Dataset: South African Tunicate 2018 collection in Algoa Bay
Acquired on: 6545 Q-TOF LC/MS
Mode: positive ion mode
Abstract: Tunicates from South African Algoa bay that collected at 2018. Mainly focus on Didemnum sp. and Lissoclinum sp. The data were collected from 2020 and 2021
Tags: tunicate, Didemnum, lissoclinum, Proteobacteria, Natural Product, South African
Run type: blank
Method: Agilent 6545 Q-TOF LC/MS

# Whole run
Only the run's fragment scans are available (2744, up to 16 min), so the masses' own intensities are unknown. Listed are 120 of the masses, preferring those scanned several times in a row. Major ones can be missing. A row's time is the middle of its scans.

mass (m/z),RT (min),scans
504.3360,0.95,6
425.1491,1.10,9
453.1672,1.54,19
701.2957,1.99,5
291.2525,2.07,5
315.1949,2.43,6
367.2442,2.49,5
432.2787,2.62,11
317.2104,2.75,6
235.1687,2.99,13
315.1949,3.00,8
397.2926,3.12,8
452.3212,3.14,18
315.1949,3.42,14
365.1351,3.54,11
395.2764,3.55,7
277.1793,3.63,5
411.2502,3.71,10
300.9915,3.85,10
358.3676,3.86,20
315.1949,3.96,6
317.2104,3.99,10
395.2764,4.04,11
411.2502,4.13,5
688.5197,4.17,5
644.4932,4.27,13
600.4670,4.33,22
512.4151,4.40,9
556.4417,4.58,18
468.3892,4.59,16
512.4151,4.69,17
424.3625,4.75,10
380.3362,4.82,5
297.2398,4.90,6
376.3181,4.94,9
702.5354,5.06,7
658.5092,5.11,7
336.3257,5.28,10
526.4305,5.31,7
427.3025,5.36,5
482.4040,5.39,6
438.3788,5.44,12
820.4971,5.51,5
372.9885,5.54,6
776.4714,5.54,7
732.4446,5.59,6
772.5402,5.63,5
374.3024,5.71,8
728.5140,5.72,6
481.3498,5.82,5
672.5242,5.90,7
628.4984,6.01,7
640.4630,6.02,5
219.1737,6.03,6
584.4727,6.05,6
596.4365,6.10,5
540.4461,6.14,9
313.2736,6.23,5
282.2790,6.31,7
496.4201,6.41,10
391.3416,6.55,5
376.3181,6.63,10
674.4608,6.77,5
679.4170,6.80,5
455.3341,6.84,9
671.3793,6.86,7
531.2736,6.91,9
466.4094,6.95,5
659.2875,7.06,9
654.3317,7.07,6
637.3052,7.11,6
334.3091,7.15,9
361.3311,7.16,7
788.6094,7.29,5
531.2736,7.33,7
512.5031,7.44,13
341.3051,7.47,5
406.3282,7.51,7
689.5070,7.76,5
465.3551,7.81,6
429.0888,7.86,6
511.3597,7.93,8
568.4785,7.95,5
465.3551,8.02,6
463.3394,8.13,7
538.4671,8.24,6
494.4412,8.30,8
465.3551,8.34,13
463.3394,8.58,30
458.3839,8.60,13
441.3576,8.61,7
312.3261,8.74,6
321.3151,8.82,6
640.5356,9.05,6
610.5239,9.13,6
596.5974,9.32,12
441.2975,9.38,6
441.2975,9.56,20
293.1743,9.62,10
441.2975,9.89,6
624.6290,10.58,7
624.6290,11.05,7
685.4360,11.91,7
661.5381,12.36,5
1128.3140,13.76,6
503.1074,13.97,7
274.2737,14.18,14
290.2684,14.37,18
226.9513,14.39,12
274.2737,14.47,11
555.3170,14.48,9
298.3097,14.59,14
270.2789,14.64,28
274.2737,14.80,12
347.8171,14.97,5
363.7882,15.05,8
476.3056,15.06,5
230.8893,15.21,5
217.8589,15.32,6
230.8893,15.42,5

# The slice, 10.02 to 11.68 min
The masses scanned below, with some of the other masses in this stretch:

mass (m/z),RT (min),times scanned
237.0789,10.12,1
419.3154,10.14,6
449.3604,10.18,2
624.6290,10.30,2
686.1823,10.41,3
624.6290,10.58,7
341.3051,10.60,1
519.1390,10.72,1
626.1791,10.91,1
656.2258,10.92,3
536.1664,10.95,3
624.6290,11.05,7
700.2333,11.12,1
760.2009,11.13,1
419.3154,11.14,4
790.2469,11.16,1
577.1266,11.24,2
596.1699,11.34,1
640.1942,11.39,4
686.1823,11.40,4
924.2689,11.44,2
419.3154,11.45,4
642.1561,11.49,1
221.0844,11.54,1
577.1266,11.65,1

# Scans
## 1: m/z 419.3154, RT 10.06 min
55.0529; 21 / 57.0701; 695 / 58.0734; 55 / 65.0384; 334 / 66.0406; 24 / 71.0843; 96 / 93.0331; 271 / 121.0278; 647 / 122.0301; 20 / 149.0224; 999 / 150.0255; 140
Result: Neutral formula C26H42O4 ([M+H]+); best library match Diisononyl phthalate, SMILES CC(C)CCCCCCOC(=O)c1ccccc1C(=O)OCCCCCCC(C)C. Stereochemistry is not determined.
Fragment ions: 57.0701 C4H9+; 65.0384 C5H5+; 93.0331 C6H5O+; 121.0278 C7H5O2+; 149.0224 C8H5O3+

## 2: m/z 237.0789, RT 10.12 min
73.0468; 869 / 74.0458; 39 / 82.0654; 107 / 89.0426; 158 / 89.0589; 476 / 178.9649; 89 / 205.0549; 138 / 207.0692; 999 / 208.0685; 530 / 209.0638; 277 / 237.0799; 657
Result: Probably not a sample metabolite as such: magnesium adduct ion, MgC9H15N3OS+. Estimated probability 0.54.

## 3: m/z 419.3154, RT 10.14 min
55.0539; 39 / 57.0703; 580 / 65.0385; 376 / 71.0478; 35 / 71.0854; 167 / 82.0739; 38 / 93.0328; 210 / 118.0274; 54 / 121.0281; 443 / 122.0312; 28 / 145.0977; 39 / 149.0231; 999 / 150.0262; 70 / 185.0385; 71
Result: Level 2: Diisononyl phthalate | C26H42O4 | [M+H]+ | CC(C)CCCCCCOC(=O)c1ccccc1C(=O)OCCCCCCC(C)C Regioisomers cannot be ruled out by MS2. (Benzenoids / Benzene and substituted derivatives).
Fragment ions: 57.0703 C4H9+; 65.0385 C5H5+; 71.0854 C5H11+; 93.0328 C6H5O+; 121.0281 C7H5O2+; 149.0231 C8H5O3+

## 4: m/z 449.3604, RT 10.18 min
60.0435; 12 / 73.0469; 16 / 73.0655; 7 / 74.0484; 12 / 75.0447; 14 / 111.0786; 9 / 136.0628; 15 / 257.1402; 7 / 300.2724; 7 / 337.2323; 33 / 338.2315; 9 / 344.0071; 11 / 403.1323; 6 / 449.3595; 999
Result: Ion formula C26H50NaO4+; adduct and structure open. Another ion of the same compound would help confirm this.

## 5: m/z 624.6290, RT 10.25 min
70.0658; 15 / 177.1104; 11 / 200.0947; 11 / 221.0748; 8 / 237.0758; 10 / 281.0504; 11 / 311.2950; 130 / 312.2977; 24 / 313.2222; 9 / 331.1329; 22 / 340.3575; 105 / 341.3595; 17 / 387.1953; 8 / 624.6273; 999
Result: Ion formula C40H82NO3+; adduct and structure open. This scan alone may not settle the call. Estimated probability 0.93.
Fragment ions: 70.0658 C4H8N+; 311.2950 C20H39O2+; 340.3575 C22H46NO+; 624.6273 precursor
Structure candidates for C40H81NO3 [M+H]+, most likely first: 2-[2-hydroxyethyl(octadecyl)amino]ethyl octadecanoate, CCCCCCCCCCCCCCCCCCN(CCO)CCOC(=O)CCCCCCCCCCCCCCCCC (0.16); not listed (0.84)

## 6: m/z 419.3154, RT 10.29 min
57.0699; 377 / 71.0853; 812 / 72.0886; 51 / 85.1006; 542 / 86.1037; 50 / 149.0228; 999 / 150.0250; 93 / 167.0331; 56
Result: Formula only (level 4): ion C26H43O4+; adduct uncertain.
Fragment ions: 57.0699 C4H9+; 71.0853 C5H11+; 85.1006 C6H13+; 149.0228 C8H5O3+; 167.0331 C8H7O4+

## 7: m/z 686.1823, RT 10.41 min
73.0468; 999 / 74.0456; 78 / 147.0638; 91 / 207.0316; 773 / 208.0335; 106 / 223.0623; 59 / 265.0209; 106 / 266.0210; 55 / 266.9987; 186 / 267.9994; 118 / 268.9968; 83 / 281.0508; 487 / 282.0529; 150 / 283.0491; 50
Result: Reads as siloxane background ion. Estimated probability 0.95.

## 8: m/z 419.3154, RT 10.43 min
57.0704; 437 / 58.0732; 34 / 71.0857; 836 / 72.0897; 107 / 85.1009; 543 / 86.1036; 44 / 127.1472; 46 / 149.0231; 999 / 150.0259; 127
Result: Precursor ion composition C26H43O4+; no structure assigned.
Fragment ions: 57.0704 C4H9+; 71.0857 C5H11+; 85.1009 C6H13+; 127.1472 C9H19+; 149.0231 C8H5O3+

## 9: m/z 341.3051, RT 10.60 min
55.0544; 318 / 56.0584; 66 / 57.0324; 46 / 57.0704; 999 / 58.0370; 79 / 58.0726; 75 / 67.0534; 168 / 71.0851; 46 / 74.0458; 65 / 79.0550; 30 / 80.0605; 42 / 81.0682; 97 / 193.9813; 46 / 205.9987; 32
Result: Ion formula C21H41O3+; adduct and structure open. This scan alone may not settle the call. Estimated probability 0.97.
Fragment ions: 55.0544 C4H7+; 57.0704 C4H9+; 67.0534 C5H7+; 71.0851 C5H11+
Structure candidates for C21H40O3 [M+H]+, most likely first: Glycidyl stearate, CCCCCCCCCCCCCCCCCC(=O)OCC1CO1 (0.07); not listed (0.93)

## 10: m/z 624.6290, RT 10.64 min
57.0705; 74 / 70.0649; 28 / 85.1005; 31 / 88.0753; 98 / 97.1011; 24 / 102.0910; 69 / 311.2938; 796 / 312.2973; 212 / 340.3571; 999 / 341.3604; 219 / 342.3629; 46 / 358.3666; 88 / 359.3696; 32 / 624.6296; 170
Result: [M+H]+ of C40H81NO3; probably 2-[2-hydroxyethyl(octadecyl)amino]ethyl octadecanoate, CCCCCCCCCCCCCCCCCCN(CCO)CCOC(=O)CCCCCCCCCCCCCCCCC or a near isomer. Estimated probability 0.71. Class: Fatty Acyls.
Fragment ions: 57.0705 C4H9+; 88.0753 C4H10NO+; 102.0910 C5H12NO+; 311.2938 C20H39O2+; 340.3571 C22H46NO+; 358.3666 C22H48NO2+; 624.6296 precursor

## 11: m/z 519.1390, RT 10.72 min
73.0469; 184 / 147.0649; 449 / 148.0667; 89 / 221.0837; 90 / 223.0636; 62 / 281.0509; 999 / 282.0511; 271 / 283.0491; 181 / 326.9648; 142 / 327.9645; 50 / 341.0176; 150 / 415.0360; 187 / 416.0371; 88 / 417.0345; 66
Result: Reads as siloxane background ion. Estimated probability 0.95.

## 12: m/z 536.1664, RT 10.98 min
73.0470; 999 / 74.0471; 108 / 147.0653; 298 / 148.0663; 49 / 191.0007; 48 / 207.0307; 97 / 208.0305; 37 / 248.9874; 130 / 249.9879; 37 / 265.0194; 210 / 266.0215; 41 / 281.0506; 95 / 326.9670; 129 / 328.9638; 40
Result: Reads as siloxane background ion. Estimated probability 0.95.

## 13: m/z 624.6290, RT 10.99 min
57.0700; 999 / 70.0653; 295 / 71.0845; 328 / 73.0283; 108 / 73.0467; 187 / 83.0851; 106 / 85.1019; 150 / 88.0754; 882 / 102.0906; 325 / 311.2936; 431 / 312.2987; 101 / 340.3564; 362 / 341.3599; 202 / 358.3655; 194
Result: Ion formula C40H82NO3+; adduct and structure open. Estimated probability 0.99. Class: Fatty Acyls.
Fragment ions: 57.0700 C4H9+; 70.0653 C4H8N+; 73.0283 C3H5O2+; 83.0851 C6H11+; 85.1019 C6H13+; 88.0754 C4H10NO+; 102.0906 C5H12NO+; 311.2936 C20H39O2+; 340.3564 C22H46NO+
Structure candidates for C40H81NO3 [M+H]+, most likely first: 2-[2-hydroxyethyl(octadecyl)amino]ethyl octadecanoate, CCCCCCCCCCCCCCCCCCN(CCO)CCOC(=O)CCCCCCCCCCCCCCCCC (0.48); not listed (0.52)

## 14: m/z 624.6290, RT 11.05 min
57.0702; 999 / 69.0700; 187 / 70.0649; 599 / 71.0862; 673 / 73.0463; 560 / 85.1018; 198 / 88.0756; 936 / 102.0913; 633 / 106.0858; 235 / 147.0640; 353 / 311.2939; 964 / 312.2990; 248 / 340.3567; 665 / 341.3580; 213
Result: Ion formula C40H82NO3+; adduct and structure open. Estimated probability 0.99.
Fragment ions: 57.0702 C4H9+; 69.0700 C5H9+; 70.0649 C4H8N+; 71.0862 C5H11+; 85.1018 C6H13+; 88.0756 C4H10NO+; 102.0913 C5H12NO+; 106.0858 C4H12NO2+; 311.2939 C20H39O2+; 340.3567 C22H46NO+
Structure candidates for C40H81NO3 [M+H]+, most likely first: 2-[2-hydroxyethyl(octadecyl)amino]ethyl octadecanoate, CCCCCCCCCCCCCCCCCCN(CCO)CCOC(=O)CCCCCCCCCCCCCCCCC (0.48); not listed (0.52)

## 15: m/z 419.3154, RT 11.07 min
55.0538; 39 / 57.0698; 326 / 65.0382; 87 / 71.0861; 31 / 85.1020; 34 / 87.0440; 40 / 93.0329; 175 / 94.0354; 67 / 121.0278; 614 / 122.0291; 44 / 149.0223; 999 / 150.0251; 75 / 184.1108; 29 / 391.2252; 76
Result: [M+H]+ of Diisononyl phthalate (C26H42O4); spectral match. CC(C)CCCCCCOC(=O)c1ccccc1C(=O)OCCCCCCC(C)C Stereochemistry is not determined.
Fragment ions: 57.0698 C4H9+; 65.0382 C5H5+; 71.0861 C5H11+; 93.0329 C6H5O+; 121.0278 C7H5O2+; 149.0223 C8H5O3+

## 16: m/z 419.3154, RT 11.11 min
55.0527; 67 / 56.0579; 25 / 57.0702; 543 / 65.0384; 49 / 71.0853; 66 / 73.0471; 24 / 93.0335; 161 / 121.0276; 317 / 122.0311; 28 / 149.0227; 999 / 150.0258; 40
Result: Diisononyl phthalate, C26H42O4, [M+H]+, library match (level 2). SMILES CC(C)CCCCCCOC(=O)c1ccccc1C(=O)OCCCCCCC(C)C Regioisomers cannot be ruled out by MS2.
Fragment ions: 57.0702 C4H9+; 65.0384 C5H5+; 71.0853 C5H11+; 93.0335 C6H5O+; 121.0276 C7H5O2+; 149.0227 C8H5O3+

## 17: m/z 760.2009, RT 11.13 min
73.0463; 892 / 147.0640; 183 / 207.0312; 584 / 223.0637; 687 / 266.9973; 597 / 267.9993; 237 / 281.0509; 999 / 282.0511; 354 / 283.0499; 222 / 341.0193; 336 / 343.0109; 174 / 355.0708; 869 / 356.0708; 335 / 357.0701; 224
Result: Unknown.

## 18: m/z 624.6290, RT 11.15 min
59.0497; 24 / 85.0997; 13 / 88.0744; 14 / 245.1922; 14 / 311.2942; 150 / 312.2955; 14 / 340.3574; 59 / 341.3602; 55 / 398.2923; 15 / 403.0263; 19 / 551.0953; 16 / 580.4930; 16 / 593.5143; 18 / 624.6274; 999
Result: Ion formula C40H82NO3+; adduct and structure open. Estimated probability 0.92.
Fragment ions: 59.0497 C3H7O+; 311.2942 C20H39O2+; 340.3574 C22H46NO+; 624.6274 precursor
Structure candidates for C40H81NO3 [M+H]+, most likely first: 2-[2-hydroxyethyl(octadecyl)amino]ethyl octadecanoate, CCCCCCCCCCCCCCCCCCN(CCO)CCOC(=O)CCCCCCCCCCCCCCCCC (0.16); not listed (0.84)

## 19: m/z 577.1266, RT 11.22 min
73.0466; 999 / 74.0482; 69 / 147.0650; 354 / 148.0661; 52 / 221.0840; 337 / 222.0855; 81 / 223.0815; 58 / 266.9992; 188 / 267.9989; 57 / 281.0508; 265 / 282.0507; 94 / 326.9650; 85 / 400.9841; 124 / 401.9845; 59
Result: Reads as siloxane background ion. Estimated probability 0.95.

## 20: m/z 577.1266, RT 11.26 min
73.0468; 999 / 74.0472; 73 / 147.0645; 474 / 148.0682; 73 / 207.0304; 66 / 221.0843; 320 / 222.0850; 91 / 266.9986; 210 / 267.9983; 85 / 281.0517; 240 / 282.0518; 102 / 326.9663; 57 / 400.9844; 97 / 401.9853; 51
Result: Reads as siloxane background ion. Estimated probability 0.95.

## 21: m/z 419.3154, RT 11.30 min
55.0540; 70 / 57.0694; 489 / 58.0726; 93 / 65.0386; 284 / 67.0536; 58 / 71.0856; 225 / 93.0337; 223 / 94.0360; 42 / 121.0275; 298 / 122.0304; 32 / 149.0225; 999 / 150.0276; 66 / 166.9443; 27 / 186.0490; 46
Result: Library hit: Diisononyl phthalate; C26H42O4; [M+H]+; CC(C)CCCCCCOC(=O)c1ccccc1C(=O)OCCCCCCC(C)C. Isomers are not excluded. Compound class: Benzenoids / Benzene and substituted derivatives.
Fragment ions: 57.0694 C4H9+; 65.0386 C5H5+; 71.0856 C5H11+; 93.0337 C6H5O+; 121.0275 C7H5O2+; 149.0225 C8H5O3+

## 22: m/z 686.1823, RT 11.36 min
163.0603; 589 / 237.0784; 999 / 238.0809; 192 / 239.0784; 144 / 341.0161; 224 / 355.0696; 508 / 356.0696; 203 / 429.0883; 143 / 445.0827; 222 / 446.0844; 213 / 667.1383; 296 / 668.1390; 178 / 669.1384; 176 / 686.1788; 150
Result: Reads as siloxane background ion. This scan alone may not settle the call. Estimated probability 0.93.

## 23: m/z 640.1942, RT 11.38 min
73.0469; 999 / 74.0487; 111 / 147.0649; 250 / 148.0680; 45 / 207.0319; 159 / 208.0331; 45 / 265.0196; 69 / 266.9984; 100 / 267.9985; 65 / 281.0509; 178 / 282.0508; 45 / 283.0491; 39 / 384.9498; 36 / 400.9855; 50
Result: Reads as siloxane background ion. Estimated probability 0.95.

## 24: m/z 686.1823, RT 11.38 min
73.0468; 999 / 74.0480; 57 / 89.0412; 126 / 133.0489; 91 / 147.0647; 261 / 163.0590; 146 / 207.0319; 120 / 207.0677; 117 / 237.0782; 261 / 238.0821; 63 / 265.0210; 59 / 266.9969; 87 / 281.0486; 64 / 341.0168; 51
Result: Reads as siloxane background ion. Estimated probability 0.95.

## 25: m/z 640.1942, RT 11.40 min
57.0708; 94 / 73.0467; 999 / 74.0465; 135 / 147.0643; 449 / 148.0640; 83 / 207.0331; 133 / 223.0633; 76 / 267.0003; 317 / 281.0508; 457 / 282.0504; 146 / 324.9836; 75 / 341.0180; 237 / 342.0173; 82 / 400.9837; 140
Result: Reads as siloxane background ion. Estimated probability 0.95.

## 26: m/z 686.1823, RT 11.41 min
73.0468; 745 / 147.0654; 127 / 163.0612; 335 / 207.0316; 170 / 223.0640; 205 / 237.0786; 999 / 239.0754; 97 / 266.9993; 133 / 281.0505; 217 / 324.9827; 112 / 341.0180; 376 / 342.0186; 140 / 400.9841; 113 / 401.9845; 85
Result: Reads as siloxane background ion. Estimated probability 0.95.

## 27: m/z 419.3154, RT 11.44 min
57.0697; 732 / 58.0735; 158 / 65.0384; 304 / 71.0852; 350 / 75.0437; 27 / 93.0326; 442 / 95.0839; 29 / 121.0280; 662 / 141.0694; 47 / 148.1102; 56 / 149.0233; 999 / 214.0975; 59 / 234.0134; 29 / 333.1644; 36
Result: Diisononyl phthalate, C26H42O4, [M+H]+, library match (level 2). SMILES CC(C)CCCCCCOC(=O)c1ccccc1C(=O)OCCCCCCC(C)C A positional isomer or stereoisomer could give the same spectrum.
Fragment ions: 57.0697 C4H9+; 65.0384 C5H5+; 71.0852 C5H11+; 93.0326 C6H5O+; 121.0280 C7H5O2+; 149.0233 C8H5O3+

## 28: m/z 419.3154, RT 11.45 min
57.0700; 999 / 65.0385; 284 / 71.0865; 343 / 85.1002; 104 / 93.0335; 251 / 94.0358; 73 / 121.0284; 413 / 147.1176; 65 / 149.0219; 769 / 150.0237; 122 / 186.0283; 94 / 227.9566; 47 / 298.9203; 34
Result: Ion formula C26H43O4+; adduct and structure open. Estimated probability 0.98. Class: Benzene and substituted derivatives. This scan alone may not settle the call.
Fragment ions: 57.0700 C4H9+; 65.0385 C5H5+; 71.0865 C5H11+; 85.1002 C6H13+; 93.0335 C6H5O+; 121.0284 C7H5O2+; 147.1176 C11H15+
Structure candidates for C26H42O4 [M+H]+, most likely first: Maxacalcitol, C=C1C(=CC=C2CCCC3(C)C2CCC3C(C)OCCC(C)(C)O)CC(O)CC1O (0.23); Diisononyl phthalate, CC(C)CCCCCCOC(=O)c1ccccc1C(=O)OCCCCCCC(C)C (0.14); Bis(3,5,5-trimethylhexyl) phthalate, CC(CCOC(=O)c1ccccc1C(=O)OCCC(C)CC(C)(C)C)CC(C)(C)C (0.05); Octyl decyl phthalate, CCCCCCCCCCOC(=O)c1ccccc1C(=O)OCCCCCCCC (0.04); Dinonyl phthalate, CCCCCCCCCOC(=O)c1ccccc1C(=O)OCCCCCCCCC (0.03); not listed (0.51)

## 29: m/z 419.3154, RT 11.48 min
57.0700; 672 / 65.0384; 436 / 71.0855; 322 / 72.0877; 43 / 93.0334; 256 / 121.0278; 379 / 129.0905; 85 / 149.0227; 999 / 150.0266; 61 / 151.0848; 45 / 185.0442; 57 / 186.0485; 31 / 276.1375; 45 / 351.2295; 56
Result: [M+H]+, C26H42O4, CC(C)CCCCCCOC(=O)c1ccccc1C(=O)OCCCCCCC(C)C, Diisononyl phthalate [level 2] Isomers are not excluded. Class: Benzenoids > Benzene and substituted derivatives.
Fragment ions: 57.0700 C4H9+; 65.0384 C5H5+; 71.0855 C5H11+; 93.0334 C6H5O+; 121.0278 C7H5O2+; 149.0227 C8H5O3+

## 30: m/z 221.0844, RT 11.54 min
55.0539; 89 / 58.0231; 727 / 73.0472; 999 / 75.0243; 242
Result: Reads as siloxane background ion. Estimated probability 0.95.

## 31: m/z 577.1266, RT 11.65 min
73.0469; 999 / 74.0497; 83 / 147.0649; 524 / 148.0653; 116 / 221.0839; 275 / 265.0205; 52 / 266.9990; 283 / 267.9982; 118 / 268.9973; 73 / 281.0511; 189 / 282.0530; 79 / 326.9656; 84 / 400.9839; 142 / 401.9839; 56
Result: Reads as siloxane background ion. Estimated probability 0.95.

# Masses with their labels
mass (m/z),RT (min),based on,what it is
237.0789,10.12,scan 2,probably a magnesium adduct ion
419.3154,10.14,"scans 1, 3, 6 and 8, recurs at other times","putatively Diisononyl phthalate or an isomer, C26H42O4 [M+H]+, usually a lab contaminant (perhaps background, or a peak's tail)"
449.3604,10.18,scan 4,probably C26H50NaO4+
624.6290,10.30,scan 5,probably C40H82NO3+
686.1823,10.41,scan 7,probably a siloxane background ion
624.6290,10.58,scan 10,"likely 2-[2-hydroxyethyl(octadecyl)amino]ethyl octadecanoate or an isomer, C40H81NO3 [M+H]+, usually a lab contaminant"
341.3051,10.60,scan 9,probably C21H41O3+
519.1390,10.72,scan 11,probably a siloxane background ion
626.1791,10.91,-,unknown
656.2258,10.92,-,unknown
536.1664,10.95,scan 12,probably a siloxane background ion
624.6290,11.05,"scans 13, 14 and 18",C40H82NO3+
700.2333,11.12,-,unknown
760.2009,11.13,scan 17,unknown
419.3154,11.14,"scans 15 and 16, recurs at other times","putatively Diisononyl phthalate or an isomer, C26H42O4 [M+H]+, usually a lab contaminant (perhaps background, or a peak's tail)"
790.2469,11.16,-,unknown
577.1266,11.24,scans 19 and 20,probably a siloxane background ion
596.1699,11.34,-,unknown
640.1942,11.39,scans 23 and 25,probably a siloxane background ion
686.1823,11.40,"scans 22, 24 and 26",probably a siloxane background ion
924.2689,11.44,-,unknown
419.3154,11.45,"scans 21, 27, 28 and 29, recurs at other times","putatively Diisononyl phthalate or an isomer, C26H42O4 [M+H]+, usually a lab contaminant (perhaps background, or a peak's tail)"
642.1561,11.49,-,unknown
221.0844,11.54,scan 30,probably a siloxane background ion
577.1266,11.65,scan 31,probably a siloxane background ion